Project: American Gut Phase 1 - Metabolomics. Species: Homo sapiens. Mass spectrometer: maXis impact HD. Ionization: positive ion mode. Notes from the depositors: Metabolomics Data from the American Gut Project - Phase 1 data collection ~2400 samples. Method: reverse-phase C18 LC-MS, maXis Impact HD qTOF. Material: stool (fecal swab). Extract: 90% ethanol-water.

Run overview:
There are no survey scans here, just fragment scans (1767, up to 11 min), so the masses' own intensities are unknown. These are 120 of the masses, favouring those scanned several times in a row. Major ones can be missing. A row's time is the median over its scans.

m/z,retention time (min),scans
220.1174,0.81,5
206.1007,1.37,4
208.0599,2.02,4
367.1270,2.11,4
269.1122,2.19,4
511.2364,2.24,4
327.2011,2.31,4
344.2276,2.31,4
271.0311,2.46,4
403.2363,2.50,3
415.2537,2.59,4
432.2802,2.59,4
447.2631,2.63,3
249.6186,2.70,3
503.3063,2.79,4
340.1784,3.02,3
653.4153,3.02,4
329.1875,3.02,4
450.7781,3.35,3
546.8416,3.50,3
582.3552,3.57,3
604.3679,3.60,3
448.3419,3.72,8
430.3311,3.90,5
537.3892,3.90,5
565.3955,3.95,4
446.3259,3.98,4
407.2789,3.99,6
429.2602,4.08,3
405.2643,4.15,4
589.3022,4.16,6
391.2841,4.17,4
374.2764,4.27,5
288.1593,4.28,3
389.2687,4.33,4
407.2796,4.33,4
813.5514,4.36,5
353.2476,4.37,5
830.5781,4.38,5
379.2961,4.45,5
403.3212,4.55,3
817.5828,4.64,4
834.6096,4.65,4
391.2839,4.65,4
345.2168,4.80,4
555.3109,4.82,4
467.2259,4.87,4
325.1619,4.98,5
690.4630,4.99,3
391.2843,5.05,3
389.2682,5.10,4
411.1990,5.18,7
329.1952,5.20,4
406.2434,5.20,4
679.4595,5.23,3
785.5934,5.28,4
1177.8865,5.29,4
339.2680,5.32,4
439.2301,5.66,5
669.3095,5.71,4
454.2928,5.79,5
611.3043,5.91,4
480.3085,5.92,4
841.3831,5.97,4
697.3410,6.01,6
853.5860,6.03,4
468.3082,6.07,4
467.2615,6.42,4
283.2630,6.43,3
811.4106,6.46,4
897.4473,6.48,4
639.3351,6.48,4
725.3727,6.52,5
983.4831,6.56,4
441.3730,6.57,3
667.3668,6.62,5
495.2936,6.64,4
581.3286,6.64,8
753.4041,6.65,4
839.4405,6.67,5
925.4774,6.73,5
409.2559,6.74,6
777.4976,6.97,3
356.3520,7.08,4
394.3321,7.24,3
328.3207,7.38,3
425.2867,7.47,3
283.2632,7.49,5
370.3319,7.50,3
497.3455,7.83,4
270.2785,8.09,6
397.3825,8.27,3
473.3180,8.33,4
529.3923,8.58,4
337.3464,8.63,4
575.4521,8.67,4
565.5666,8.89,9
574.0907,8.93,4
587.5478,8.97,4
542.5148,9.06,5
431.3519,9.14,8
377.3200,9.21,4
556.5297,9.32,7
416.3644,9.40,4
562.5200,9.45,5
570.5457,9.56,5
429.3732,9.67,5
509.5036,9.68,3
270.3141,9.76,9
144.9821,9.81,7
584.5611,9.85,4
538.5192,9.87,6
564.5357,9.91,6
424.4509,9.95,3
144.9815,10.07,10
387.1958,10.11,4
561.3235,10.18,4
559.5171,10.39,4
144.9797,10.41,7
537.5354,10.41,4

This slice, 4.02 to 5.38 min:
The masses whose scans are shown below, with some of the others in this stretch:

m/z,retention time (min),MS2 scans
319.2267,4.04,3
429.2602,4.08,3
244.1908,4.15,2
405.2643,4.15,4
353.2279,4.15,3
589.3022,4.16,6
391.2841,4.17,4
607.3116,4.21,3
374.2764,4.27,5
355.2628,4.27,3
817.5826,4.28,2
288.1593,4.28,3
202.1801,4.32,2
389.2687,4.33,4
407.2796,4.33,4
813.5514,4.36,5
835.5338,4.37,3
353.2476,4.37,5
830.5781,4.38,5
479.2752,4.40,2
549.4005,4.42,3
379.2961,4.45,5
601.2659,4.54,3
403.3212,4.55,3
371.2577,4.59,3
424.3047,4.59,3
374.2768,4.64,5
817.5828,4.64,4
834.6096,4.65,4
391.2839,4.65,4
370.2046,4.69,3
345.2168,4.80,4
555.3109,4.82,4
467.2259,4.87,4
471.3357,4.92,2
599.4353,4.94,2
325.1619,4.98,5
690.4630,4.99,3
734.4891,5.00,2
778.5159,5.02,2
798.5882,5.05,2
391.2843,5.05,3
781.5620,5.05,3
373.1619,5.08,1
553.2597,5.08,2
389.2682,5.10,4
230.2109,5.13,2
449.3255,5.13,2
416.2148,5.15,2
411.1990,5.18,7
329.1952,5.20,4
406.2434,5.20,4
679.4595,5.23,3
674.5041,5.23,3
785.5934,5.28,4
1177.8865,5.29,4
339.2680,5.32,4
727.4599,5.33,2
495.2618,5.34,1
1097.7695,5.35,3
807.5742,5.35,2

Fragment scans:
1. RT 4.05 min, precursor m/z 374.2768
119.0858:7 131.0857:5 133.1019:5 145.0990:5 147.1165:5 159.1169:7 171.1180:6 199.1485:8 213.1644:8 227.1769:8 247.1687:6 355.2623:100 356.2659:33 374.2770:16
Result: Fragments with one fitting formula: 159.1169 C12H15+, 119.0858 C9H11+.

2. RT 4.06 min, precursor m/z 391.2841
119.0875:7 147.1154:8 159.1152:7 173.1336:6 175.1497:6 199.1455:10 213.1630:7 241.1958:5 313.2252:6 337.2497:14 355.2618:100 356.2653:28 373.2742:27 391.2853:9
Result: Composition C24H39O4+; not identified further. A better scan would help confirm this. Confidence 0.98.
Fragment ions:
- 213.1630 C16H21+
- 355.2618 C24H35O2+
- 373.2742 C24H37O3+
- 391.2853 C24H39O4+ (precursor)

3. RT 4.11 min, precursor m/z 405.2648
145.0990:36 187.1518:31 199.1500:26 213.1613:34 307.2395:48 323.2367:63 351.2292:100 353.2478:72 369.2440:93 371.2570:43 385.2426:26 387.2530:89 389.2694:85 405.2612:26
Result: Composition C24H37O5+; not identified further. A better scan would help confirm this.

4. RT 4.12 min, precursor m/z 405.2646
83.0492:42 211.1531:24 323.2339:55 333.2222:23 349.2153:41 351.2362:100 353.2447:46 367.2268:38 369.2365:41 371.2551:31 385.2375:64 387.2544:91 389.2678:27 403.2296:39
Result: Composition C24H37O5+; not identified further. A better scan would help confirm this.

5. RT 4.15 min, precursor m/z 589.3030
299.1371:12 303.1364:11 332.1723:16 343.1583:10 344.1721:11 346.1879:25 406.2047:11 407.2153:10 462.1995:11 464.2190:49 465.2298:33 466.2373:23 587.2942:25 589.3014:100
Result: C33H41N4O6+; most likely C33H40N4O6 as [M+H]+. No structure assigned. Confidence 0.74. Class: Tetrapyrroles and derivatives. A better scan would help confirm this.
Fragment ions:
- 299.1371 C17H19N2O3+
- 303.1364 C21H19O2+
- 332.1723 C18H24N2O4+•
- 344.1721 C19H24N2O4+•
- 346.1879 C19H26N2O4+•
- 406.2047 C28H26N2O+•
- 407.2153 C21H31N2O6+
- 462.1995 C26H28N3O5+
- 465.2298 C31H31NO3+•
- 466.2373 C31H32NO3+
Chance of each structure for C33H40N4O6 [M+H]+:
- C=CC1=C(C)C(CC2=NC(=Cc3[nH]c(CC4NC(=O)C(C)=C4CC)c(C)c3CCC(=O)O)C(CCC(=O)O)=C2C)NC1=O 27%
- CCC1=C(C)C(C=c2[nH]c(=Cc3[nH]c(CC4NC(=O)C(C)=C4CC)c(C)c3CCC(=O)O)c(CCC(=O)O)c2C)=NC1=O 3%
- CCC1=C(C)C(=O)N=C1C=c1[nH]c(=Cc2[nH]c(CC3NC(=O)C(CC)=C3C)c(C)c2CCC(=O)O)c(CCC(=O)O)c1C 3%
- something else 67%

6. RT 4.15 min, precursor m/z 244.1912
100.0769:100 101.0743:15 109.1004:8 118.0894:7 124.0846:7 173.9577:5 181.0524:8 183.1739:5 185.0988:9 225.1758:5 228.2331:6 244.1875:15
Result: Best ion formula, uncertain: C13H26NO3+. A better scan would help confirm this.

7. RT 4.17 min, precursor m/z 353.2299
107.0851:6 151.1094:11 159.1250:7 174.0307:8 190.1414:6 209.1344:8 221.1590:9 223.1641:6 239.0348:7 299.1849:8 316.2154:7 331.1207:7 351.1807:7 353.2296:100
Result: Best ion formula, uncertain: C20H33O5+. A better scan would help confirm this.

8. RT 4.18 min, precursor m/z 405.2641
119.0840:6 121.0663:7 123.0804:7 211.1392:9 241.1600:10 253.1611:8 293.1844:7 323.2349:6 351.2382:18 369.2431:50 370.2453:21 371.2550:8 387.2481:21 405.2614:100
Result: C24H37O5+; most likely C24H36O5 as [M+H]+. No structure assigned.

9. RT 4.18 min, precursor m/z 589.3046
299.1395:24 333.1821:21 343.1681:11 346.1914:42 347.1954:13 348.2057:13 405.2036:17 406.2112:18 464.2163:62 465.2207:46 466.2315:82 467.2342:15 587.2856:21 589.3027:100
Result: C33H41N4O6+; most likely C33H40N4O6 as [M+H]+. No structure assigned. Confidence 0.80.
Fragment ions:
- 299.1395 C17H19N2O3+
- 333.1821 C21H23N3O+•
- 343.1681 C24H23O2+
- 346.1914 C22H24N3O+
- 348.2057 C22H26N3O+
- 406.2112 C24H28N3O3+
- 464.2163 C26H30N3O5+
- 466.2315 C26H32N3O5+
- 589.3027 C33H41N4O6+ (precursor)
Chance of each structure for C33H40N4O6 [M+H]+:
- CC=C1C(=CC2=NC(=Cc3[nH]c(CC4NC(=O)C(CC)=C4C)c(C)c3CCC(=O)O)C(CCC(=O)O)=C2C)NC(=O)C1C (in silico) 13%
- something else 87%

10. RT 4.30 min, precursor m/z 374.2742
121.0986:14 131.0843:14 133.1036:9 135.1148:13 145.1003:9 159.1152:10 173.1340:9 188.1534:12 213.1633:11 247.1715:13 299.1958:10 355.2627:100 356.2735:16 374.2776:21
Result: Fragments with one fitting formula: 145.1003 C11H13+.

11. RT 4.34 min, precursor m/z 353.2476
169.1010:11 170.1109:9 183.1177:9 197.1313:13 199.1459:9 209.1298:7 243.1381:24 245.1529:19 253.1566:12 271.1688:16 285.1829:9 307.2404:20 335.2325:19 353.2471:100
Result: Composition C24H33O2+; not identified further. May be an in-source fragment.

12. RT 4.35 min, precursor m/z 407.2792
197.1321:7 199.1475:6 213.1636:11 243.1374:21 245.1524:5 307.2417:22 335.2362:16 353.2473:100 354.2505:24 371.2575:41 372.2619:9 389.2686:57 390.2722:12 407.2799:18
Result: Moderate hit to 3-alpha-7-beta-12-keto, C12CCC(C(C)CCC(=O)O)C1(C)C(=O)CC1C2C(O)CC2CC(O)CCC21C; C24H38O5 as [M+H]+. The formula is firmer than the structure.
Fragment ions:
- 197.1321 C15H17+
- 199.1475 C15H19+
- 213.1636 C16H21+
- 245.1524 C16H21O2+
- 307.2417 C23H31+
- 335.2362 C24H31O+
- 353.2473 C24H33O2+
- 371.2575 C24H35O3+
- 389.2686 C24H37O4+
- 407.2799 C24H39O5+ (precursor)

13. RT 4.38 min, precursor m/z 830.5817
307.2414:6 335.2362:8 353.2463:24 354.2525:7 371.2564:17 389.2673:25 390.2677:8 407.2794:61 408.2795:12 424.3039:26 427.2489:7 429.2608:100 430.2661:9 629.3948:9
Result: Appears at about the same time as scan 12, and the two masses fit one molecule, C24H38O5, as [M+H]+ there and [2M+NH4]+ here. The ion is then C48H80NO10+.
Fragment ions:
- 307.2414 C23H31+
- 335.2362 C24H31O+
- 353.2463 C24H33O2+
- 371.2564 C24H35O3+
- 389.2673 C24H37O4+
- 407.2794 C24H39O5+
- 408.2795 C31H36+•
- 424.3039 C24H42NO5+
- 427.2489 C26H35O5+
- 429.2608 C26H37O5+

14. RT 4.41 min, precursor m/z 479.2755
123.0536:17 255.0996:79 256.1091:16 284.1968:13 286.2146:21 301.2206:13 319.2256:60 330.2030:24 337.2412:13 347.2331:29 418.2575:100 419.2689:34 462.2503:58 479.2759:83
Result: Best ion formula, uncertain: C25H39N2O7+. A better scan would help confirm this. Confidence 0.69.
Fragment ions:
- 256.1091 C16H16O3+•
- 319.2256 C20H31O3+
- 347.2331 C20H31N2O3+
- 418.2575 C24H36NO5+
- 479.2759 C25H39N2O7+ (precursor)

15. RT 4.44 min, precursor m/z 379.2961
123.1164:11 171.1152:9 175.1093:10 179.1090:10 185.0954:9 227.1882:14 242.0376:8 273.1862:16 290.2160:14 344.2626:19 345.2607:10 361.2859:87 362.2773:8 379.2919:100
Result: Ranked ion formulas (unconfirmed): C22H39N2O3+, score 0.71; C20H44O4P+, score 0.12. Top candidate: [M+H]+ of C22H38N2O3. Under C22H39N2O3+: assigned ions: 361.2859 C22H37N2O2+, 185.0954 C13H13O+, 123.1164 C9H15+. Neutral losses: H2O to 361.2859.

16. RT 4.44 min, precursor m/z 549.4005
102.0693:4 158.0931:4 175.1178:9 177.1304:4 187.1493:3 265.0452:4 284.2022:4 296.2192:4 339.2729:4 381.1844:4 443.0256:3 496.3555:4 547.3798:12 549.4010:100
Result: No annotation.

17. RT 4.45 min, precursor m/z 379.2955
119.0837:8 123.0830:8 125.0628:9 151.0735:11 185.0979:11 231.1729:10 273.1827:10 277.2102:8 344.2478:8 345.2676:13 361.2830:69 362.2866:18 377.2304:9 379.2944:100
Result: Best ion formula, uncertain: C22H39N2O3+.

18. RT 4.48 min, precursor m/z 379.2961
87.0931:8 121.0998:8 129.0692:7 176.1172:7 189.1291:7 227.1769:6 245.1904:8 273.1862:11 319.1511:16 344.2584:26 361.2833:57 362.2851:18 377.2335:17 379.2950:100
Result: Best ion formula, uncertain: C22H39N2O3+.

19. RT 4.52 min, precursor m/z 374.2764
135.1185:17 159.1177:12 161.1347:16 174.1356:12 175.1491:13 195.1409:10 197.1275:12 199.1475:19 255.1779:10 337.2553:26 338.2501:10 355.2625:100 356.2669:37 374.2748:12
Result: Unknown.

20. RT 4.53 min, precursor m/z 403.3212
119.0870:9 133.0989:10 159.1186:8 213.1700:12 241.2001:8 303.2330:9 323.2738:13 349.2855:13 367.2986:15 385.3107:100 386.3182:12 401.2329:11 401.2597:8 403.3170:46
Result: Best ion formula, uncertain: C26H43O3+. Confidence 0.88.
Fragment ions:
- 323.2738 C24H35+
- 367.2986 C26H39O+
- 385.3107 C26H41O2+
- 386.3182 C26H42O2+•
- 403.3170 C26H43O3+ (precursor)
Chance of each structure:
- CC(CCCC(C)(C)O)C1CCC2C(C=CC3=CC(O)CC(O)C3)=CCCC21C as [M+H]+ 10%
- CC(CCCC(C)(C)O)C1CCC2C(=CC=C3CC(O)CCC3=O)CCCC21C as [M+H]+ 8%
- Obeticholic acid, CCC1C(O)C2C3CCC(C(C)CCC(=O)O)C3(C)CCC2C2(C)CCC(O)CC12 as [M+H-H2O]+ 7%
- something else 75%

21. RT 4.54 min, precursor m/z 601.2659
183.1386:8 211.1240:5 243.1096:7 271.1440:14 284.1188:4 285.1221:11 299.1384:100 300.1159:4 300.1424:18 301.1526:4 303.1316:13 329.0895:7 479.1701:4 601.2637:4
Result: C33H37N4O7+; most likely C33H36N4O7 as [M+H]+. No structure assigned. Confidence 0.88. Class: Tetrapyrroles and derivatives.
Fragment ions:
- 271.1440 C16H19N2O2+
- 285.1221 C16H17N2O3+
- 299.1384 C17H19N2O3+
- 303.1316 C13H21NO7+•
- 601.2637 C33H37N4O7+ (precursor)

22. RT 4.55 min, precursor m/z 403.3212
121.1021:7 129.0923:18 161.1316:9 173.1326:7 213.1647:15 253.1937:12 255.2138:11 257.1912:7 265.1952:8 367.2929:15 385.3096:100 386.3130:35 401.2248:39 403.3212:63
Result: Composition C26H43O3+; not identified further.

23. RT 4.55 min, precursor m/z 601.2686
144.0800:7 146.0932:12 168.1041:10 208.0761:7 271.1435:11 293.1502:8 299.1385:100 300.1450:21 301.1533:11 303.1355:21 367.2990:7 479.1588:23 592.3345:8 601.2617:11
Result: Best ion formula, uncertain: C33H37N4O7+. A better scan would help confirm this. Confidence 0.77.
Fragment ions:
- 144.0800 C10H10N+
- 208.0761 C14H10NO+
- 271.1435 C16H19N2O2+
- 293.1502 C15H21N2O4+
- 299.1385 C17H19N2O3+
- 300.1450 C14H22NO6+
- 301.1533 C17H21N2O3+
- 303.1355 C19H17N3O+•
- 601.2617 C33H37N4O7+ (precursor)

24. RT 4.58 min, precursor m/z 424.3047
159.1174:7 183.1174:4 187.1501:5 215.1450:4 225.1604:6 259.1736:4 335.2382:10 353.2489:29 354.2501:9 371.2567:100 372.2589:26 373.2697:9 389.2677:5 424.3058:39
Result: C24H42NO5+; most likely C24H38O5 as [M+NH4]+. No structure assigned. A better scan would help confirm this. Confidence 0.75.
Fragment ions:
- 159.1174 C12H15+
- 371.2567 C24H35O3+
- 389.2677 C24H37O4+
- 424.3058 C24H42NO5+ (precursor)
Chance of each structure for C24H38O5 [M+NH4]+:
- 3-alpha-7-beta-12-keto, CC(CCC(=O)O)C1CCC2C3C(O)CC4CC(O)CCC4(C)C3CC(=O)C12C 26%
- 7-Ketodeoxycholic acid, CC(CCC(=O)O)C1CCC2C3C(=O)CC4CC(O)CCC4(C)C3CC(O)C12C 23%
- 3-Dehydrocholic acid, CC(CCC(=O)O)C1CCC2C3C(O)CC4CC(=O)CCC4(C)C3CC(O)C12C 5%
- 3beta,7alpha,12alpha-Trihydroxychol-5-en-24-oic Acid, CC(CCC(=O)O)C1CCC2C3C(O)C=C4CC(O)CCC4(C)C3CC(O)C12C 4%
- something else 42%

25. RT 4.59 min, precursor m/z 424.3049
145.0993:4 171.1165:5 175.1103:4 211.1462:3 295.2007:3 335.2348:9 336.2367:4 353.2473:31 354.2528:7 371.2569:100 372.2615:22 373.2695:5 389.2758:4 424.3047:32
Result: C24H42NO5+; most likely C24H38O5 as [M+NH4]+. No structure assigned. A better scan would help confirm this. Confidence 0.75.
Fragment ions:
- 171.1165 C13H15+
- 335.2348 C24H31O+
- 353.2473 C24H33O2+
- 371.2569 C24H35O3+
- 424.3047 C24H42NO5+ (precursor)
Chance of each structure for C24H38O5 [M+NH4]+:
- 3-alpha-7-beta-12-keto, CC(CCC(=O)O)C1CCC2C3C(O)CC4CC(O)CCC4(C)C3CC(=O)C12C 26%
- 7-Ketodeoxycholic acid, CC(CCC(=O)O)C1CCC2C3C(=O)CC4CC(O)CCC4(C)C3CC(O)C12C 23%
- 3-Dehydrocholic acid, CC(CCC(=O)O)C1CCC2C3C(O)CC4CC(=O)CCC4(C)C3CC(O)C12C 5%
- 3beta,7alpha,12alpha-Trihydroxychol-5-en-24-oic Acid, CC(CCC(=O)O)C1CCC2C3C(O)C=C4CC(O)CCC4(C)C3CC(O)C12C 4%
- something else 42%

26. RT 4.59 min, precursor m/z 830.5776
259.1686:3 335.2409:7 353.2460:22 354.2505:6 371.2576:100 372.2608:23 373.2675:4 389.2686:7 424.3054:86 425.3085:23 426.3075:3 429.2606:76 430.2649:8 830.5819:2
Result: This mass peaks at the same time as that of scan 12, and together they fit one molecule, C24H38O5, as [M+H]+ there and [2M+NH4]+ here. So this ion is probably C48H80NO10+.
Fragment ions:
- 335.2409 C17H35O6+
- 353.2460 C24H33O2+
- 371.2576 C24H35O3+
- 389.2686 C24H37O4+
- 424.3054 C24H42NO5+
- 830.5819 C48H80NO10+ (precursor)

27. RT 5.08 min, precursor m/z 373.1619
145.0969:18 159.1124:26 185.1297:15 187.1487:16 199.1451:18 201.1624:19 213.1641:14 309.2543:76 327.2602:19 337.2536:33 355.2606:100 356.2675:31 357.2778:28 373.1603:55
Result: Best ion formula, uncertain: C19H26NaO6+. Much of the strong signal is not assigned to this ion.

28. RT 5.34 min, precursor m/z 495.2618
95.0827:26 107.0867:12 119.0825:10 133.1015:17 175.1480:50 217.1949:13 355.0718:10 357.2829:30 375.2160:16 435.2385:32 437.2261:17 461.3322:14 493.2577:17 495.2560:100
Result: Fragments with one fitting formula: 133.1015 C10H13+.

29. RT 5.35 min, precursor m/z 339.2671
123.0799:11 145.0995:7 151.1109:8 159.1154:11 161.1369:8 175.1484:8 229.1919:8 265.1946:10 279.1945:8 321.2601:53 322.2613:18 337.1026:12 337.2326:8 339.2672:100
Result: Best ion formula, uncertain: C24H35O+. A better scan would help confirm this.

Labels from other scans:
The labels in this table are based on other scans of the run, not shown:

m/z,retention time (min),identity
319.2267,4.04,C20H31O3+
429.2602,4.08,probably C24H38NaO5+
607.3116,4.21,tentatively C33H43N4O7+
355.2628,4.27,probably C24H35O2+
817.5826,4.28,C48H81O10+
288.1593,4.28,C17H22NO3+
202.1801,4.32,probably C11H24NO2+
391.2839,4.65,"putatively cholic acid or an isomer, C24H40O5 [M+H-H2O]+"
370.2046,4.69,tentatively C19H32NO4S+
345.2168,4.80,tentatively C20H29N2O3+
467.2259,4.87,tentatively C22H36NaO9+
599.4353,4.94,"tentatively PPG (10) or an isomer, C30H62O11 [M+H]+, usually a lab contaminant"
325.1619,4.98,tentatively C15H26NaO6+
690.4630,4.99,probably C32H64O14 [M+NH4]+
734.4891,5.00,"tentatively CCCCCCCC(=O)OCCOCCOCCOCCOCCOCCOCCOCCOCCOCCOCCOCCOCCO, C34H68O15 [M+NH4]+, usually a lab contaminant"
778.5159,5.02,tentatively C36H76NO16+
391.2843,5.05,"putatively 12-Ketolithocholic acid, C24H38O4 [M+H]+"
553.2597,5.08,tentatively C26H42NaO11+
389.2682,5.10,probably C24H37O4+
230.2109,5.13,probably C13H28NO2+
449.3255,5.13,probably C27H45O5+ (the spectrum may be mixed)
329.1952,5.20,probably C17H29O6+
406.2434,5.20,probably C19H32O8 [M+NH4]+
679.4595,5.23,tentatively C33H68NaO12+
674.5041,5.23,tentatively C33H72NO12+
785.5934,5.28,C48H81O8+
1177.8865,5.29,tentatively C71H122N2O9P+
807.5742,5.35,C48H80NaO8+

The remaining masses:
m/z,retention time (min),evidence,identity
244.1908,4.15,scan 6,tentatively C13H26NO3+
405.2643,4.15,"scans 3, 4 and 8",probably C24H36O5 [M+H]+
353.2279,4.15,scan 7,tentatively C20H33O5+
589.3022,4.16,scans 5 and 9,probably C33H40N4O6 [M+H]+
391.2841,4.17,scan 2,probably C24H39O4+
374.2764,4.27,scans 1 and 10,unlabelled
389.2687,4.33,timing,probably [M+H-H2O]+ of the molecule that gives 407.2796 (tentatively 3-alpha-7-beta-12-keto or an isomer)
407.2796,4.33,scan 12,"tentatively 3-alpha-7-beta-12-keto or an isomer, C24H38O5 [M+H]+"
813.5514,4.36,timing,probably [2M+H]+ of the molecule that gives 407.2796 (tentatively 3-alpha-7-beta-12-keto or an isomer)
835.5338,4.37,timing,probably [2M+Na]+ of the molecule that gives 407.2796 (tentatively 3-alpha-7-beta-12-keto or an isomer)
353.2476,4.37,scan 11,probably C24H33O2+
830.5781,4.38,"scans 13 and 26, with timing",probably [2M+NH4]+ of the molecule that gives 407.2796 (tentatively 3-alpha-7-beta-12-keto or an isomer)
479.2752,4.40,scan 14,tentatively C25H39N2O7+
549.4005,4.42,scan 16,unlabelled
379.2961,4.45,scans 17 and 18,tentatively C22H39N2O3+
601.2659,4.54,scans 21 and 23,probably C33H36N4O7 [M+H]+
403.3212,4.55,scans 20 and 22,tentatively C26H43O3+
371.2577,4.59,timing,probably [M+H-2H2O]+ of the molecule that gives 424.3047 (C24H38O5)
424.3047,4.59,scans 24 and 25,probably C24H38O5 [M+NH4]+
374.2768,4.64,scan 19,unlabelled
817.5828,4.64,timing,probably [2M+H]+ of the molecule that gives 391.2839 (putatively cholic acid or an isomer)
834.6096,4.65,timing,probably [2M+NH4]+ of the molecule that gives 391.2839 (putatively cholic acid or an isomer)
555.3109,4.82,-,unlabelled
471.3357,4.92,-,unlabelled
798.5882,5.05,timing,probably [2M+NH4]+ of the molecule that gives 391.2843 (putatively 12-Ketolithocholic acid)
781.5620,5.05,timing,probably [2M+H]+ of the molecule that gives 391.2843 (putatively 12-Ketolithocholic acid)
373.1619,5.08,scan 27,tentatively C19H26NaO6+ (the spectrum may be mixed)
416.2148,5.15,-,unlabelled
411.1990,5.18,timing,probably [M+Na]+ of the molecule that gives 406.2434 (C19H32O8)
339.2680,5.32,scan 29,tentatively C24H35O+
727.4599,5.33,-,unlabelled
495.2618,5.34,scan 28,unlabelled
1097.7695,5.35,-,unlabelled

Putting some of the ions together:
- At 4.33 min, 5 masses probably come from one molecule, tentatively 3-alpha-7-beta-12-keto or an isomer (C24H38O5): 407.2796 [M+H]+, 389.2687 [M+H-H2O]+, 813.5514 [2M+H]+, 835.5338 [2M+Na]+ and 830.5781 [2M+NH4]+.
- At 4.59 min, 2 masses probably come from one molecule, C24H38O5: 424.3047 [M+NH4]+ and 371.2577 [M+H-2H2O]+.
- At 4.65 min, 3 masses probably come from one molecule, putatively cholic acid or an isomer (C24H40O5): 391.2839 [M+H-H2O]+, 817.5828 [2M+H]+ and 834.6096 [2M+NH4]+.
- At 5.05 min, 3 masses probably come from one molecule, putatively 12-Ketolithocholic acid (C24H38O4): 391.2843 [M+H]+, 781.5620 [2M+H]+ and 798.5882 [2M+NH4]+.
- At 5.20 min, 2 masses probably come from one molecule, C19H32O8: 406.2434 [M+NH4]+ and 411.1990 [M+Na]+.